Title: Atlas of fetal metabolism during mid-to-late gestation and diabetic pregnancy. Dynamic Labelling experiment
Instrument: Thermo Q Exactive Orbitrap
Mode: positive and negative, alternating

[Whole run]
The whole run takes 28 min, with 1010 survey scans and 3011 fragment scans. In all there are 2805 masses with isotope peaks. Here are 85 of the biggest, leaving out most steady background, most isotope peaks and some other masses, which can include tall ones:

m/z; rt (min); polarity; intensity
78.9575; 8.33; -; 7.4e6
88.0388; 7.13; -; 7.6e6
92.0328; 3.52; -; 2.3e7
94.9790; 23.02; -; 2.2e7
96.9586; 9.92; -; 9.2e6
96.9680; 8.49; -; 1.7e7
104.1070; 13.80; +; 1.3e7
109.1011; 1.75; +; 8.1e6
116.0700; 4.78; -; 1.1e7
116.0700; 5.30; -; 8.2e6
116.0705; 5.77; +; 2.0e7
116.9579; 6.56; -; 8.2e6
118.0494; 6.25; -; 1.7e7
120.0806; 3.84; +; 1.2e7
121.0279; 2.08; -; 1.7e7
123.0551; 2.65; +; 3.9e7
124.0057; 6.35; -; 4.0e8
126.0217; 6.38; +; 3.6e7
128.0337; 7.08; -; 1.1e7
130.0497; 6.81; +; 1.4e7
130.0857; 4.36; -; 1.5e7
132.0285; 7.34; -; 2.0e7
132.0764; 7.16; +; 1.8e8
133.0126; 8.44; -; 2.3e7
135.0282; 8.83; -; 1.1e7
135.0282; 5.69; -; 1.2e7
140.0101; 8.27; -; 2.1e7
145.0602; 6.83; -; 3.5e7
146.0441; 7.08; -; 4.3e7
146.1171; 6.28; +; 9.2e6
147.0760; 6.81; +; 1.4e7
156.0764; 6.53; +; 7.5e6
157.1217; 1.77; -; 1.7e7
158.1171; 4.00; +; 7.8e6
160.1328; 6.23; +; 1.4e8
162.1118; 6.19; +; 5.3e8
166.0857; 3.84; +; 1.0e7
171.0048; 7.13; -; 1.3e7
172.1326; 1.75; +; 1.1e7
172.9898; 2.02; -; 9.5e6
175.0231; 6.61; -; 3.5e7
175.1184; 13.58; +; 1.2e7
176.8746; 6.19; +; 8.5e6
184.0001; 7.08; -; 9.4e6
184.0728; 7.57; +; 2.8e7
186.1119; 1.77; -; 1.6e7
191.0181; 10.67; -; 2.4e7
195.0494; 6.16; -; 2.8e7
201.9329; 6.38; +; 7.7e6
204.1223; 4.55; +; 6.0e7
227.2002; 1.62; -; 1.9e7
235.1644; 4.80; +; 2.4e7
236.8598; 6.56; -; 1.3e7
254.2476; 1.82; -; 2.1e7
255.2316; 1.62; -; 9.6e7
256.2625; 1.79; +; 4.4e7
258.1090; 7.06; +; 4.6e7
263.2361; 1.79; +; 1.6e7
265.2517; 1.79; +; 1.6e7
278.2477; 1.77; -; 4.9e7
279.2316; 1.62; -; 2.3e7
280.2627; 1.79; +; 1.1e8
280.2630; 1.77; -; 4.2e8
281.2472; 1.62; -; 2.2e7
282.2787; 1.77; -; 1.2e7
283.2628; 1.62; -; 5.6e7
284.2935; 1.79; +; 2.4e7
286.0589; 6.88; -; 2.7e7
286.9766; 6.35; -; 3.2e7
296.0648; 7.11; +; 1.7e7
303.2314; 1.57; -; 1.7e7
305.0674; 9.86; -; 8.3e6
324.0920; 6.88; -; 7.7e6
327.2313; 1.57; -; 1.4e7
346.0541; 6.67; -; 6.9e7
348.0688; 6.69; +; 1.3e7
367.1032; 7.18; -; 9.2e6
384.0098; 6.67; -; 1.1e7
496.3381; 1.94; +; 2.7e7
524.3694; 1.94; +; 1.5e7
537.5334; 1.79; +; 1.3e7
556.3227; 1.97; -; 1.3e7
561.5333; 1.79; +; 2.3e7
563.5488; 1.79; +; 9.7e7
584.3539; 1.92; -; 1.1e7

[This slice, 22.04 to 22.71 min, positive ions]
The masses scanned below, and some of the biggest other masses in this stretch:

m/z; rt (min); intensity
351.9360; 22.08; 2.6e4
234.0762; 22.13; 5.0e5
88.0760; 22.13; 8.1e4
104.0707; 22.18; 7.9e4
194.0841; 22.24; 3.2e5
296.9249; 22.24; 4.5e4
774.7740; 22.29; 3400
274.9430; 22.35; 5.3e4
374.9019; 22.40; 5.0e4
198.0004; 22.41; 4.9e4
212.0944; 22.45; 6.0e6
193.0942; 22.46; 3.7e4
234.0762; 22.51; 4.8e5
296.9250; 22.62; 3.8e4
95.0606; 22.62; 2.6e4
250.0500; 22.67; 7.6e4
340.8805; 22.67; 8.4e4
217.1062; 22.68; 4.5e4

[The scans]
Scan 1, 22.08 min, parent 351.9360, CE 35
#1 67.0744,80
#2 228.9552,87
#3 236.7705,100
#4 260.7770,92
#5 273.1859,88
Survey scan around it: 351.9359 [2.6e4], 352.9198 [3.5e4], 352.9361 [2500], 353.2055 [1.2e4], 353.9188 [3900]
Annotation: Likely inorganic or metal-containing ion. Confidence 0.65.

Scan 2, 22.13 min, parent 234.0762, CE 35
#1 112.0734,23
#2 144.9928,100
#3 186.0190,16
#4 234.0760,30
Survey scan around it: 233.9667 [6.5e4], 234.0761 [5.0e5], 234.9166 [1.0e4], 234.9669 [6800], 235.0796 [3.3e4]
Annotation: [M+Na]+ of C7H17NO4S; best candidate, uncertain: C[N+](C)(CCO)CCCS(=O)(=O)[O-]. Confidence 0.53. Class: Organic sulfonic acids and derivatives.
Peaks: 112.0734 C4H11NNaO+; 144.9928 C3H6NaO3S+ loss of C4H11NO; 234.0760 precursor
Candidates for C7H17NO4S [M+Na]+, with the chance of each: C[N+](C)(CCO)CCCS(=O)(=O)[O-], p=53%; something else, p=47%

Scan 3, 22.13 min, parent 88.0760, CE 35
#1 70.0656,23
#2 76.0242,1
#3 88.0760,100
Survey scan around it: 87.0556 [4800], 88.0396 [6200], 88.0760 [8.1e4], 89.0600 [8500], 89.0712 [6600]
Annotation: C4H10NO+; most likely C4H9NO as [M+H]+. No structure assigned. Confidence 0.83.
Peaks: 70.0656 C4H8N+ loss of H2O; 88.0760 precursor
Candidates for C4H9NO [M+H]+, with the chance of each: Isobutyramide, CC(C)C(N)=O, p=7%; 2-(1-Aziridinyl)ethanol, OCCN1CC1, p=3%; something else, p=90%

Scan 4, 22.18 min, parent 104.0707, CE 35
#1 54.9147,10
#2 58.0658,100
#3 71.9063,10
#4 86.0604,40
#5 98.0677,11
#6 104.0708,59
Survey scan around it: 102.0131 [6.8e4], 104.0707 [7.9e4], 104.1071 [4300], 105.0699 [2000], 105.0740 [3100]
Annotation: C4H10NO2+; most likely C4H9NO2 as [M+H]+. No structure assigned. Confidence 0.76.
Peaks: 58.0658 C3H8N+ loss of CH2O2; 86.0604 C4H8NO+ loss of H2O; 104.0708 precursor

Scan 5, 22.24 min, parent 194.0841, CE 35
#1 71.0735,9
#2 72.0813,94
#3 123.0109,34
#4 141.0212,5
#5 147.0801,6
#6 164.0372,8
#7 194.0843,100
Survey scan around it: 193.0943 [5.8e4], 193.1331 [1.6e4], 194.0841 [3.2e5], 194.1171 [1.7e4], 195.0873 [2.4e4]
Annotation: Tentative composition C7H16NO3S+. Confidence 0.77.
Peaks: 72.0813 C4H10N+; 123.0109 C3H7O3S+ loss of C4H9N; 164.0372 C5H10NO3S+ loss of C2H6; 194.0843 precursor

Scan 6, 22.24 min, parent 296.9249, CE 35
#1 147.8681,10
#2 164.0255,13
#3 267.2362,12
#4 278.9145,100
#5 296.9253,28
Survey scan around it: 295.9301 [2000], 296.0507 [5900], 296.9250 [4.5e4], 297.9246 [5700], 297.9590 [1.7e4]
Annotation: Likely inorganic or metal-containing ion. Confidence 0.65.

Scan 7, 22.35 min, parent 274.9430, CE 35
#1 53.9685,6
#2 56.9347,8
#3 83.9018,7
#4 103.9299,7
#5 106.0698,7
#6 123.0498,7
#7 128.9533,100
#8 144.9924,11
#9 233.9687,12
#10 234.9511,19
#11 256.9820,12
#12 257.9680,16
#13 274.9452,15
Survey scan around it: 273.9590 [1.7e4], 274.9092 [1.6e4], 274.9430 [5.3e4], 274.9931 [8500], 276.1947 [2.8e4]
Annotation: Likely inorganic or metal-containing ion. Confidence 0.80.

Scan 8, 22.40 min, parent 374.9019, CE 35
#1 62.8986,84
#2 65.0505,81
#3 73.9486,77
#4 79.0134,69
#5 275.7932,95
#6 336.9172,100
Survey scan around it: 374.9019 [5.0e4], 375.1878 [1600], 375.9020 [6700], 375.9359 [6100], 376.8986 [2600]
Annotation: Likely inorganic or metal-containing ion. Confidence 0.65.

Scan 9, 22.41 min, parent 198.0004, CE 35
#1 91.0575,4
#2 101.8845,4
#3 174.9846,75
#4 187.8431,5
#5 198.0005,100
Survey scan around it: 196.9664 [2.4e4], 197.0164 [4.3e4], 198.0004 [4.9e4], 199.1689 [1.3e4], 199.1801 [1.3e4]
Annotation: Likely inorganic or metal-containing ion. Confidence 0.65.

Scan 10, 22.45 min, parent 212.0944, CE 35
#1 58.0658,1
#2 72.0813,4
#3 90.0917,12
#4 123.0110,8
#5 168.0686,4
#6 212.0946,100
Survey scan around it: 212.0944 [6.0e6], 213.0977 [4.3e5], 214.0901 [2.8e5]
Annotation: Composition C7H18NO4S+; not identified further. Confidence 1.00. Class: Organic sulfonic acids and derivatives.
Peaks: 58.0658 C3H8N+; 72.0813 C4H10N+; 90.0917 C4H12NO+; 123.0110 C3H7O3S+ loss of C4H11NO; 168.0686 C5H14NO3S+ loss of C2H4O; 212.0946 precursor

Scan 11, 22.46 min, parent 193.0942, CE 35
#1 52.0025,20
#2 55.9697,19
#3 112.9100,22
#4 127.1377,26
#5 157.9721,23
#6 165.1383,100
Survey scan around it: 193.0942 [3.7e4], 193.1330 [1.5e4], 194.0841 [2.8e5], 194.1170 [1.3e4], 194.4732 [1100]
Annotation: Composition C8H14N2NaO2+; not identified further. Another ion of the same compound would help confirm this. Some main peaks are unassigned, so the spectrum may be mixed.

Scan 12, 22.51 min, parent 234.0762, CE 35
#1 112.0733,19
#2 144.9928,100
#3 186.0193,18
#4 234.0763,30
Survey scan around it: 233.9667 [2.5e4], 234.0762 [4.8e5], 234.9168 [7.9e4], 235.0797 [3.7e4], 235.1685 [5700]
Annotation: [M+Na]+ of C7H17NO4S; best candidate, uncertain: C[N+](C)(CCO)CCCS(=O)(=O)[O-]. Confidence 0.53. Class: Organic sulfonic acids and derivatives.
Peaks: 112.0733 C4H11NNaO+; 144.9928 C3H6NaO3S+ loss of C4H11NO; 234.0763 precursor
Candidates for C7H17NO4S [M+Na]+, with the chance of each: C[N+](C)(CCO)CCCS(=O)(=O)[O-], p=53%; something else, p=47%

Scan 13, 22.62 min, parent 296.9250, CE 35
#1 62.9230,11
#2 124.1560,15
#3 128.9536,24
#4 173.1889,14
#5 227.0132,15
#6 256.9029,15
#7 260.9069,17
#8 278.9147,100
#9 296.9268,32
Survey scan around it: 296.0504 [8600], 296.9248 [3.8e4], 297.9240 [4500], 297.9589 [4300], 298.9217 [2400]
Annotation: Likely inorganic or metal-containing ion. Confidence 0.80.

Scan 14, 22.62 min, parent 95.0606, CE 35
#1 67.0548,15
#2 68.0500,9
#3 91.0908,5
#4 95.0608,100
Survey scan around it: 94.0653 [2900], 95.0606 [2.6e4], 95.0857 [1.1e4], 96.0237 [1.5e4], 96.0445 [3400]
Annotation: Tentative composition C5H7N2+.

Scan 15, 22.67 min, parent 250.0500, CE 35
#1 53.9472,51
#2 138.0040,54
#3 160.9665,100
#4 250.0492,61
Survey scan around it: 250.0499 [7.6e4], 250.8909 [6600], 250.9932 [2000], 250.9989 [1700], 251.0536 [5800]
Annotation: Composition C7H17KNO4S+; not identified further. Another ion of the same compound would help confirm this.

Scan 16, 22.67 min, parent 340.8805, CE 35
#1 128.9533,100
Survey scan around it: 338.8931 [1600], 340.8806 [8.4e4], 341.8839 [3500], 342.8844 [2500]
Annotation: Likely inorganic or metal-containing ion. Confidence 0.65.

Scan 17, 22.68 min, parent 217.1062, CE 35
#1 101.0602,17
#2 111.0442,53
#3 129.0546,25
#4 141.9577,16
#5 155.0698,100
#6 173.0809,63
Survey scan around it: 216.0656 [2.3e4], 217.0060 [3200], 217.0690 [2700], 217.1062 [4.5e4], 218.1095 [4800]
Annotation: C10H17O5+; most likely C10H16O5 as [M+H]+. No structure assigned. Confidence 0.79.
Peaks: 101.0602 C5H9O2+; 111.0442 C6H7O2+; 129.0546 C6H9O3+ loss of C4H8O2; 155.0698 C8H11O3+ loss of C2H6O2; 173.0809 C8H13O4+ loss of C2H4O

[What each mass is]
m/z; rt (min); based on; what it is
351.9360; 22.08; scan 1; probably an inorganic or metal-containing ion
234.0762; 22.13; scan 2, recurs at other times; tentatively C[N+](C)(CCO)CCCS(=O)(=O)[O-], C7H17NO4S [M+Na]+, usually a lab contaminant (perhaps background, or a peak's tail)
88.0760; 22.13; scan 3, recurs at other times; probably C4H9NO [M+H]+ (perhaps background, or a peak's tail)
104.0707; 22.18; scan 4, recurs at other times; probably C4H9NO2 [M+H]+ (perhaps background, or a peak's tail)
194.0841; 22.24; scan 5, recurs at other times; tentatively C7H16NO3S+ (perhaps background, or a peak's tail)
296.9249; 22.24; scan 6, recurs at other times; probably an inorganic or metal-containing ion (perhaps background, or a peak's tail)
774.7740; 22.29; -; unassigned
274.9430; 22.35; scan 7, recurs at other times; probably an inorganic or metal-containing ion (perhaps background, or a peak's tail)
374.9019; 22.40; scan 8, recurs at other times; probably an inorganic or metal-containing ion (perhaps background, or a peak's tail)
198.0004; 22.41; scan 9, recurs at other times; probably an inorganic or metal-containing ion (perhaps background, or a peak's tail)
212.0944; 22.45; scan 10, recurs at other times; C7H18NO4S+ (perhaps background, or a peak's tail)
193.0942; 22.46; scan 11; probably C8H14N2NaO2+ (the spectrum may be mixed)
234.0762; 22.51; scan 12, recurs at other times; tentatively C[N+](C)(CCO)CCCS(=O)(=O)[O-], C7H17NO4S [M+Na]+, usually a lab contaminant (perhaps background, or a peak's tail)
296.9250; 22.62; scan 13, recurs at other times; probably an inorganic or metal-containing ion (perhaps background, or a peak's tail)
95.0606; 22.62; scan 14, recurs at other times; tentatively C5H7N2+ (perhaps background, or a peak's tail)
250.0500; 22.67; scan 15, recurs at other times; probably C7H17KNO4S+ (perhaps background, or a peak's tail)
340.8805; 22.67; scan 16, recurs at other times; probably an inorganic or metal-containing ion (perhaps background, or a peak's tail)
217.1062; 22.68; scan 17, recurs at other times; probably C10H16O5 [M+H]+ (perhaps background, or a peak's tail)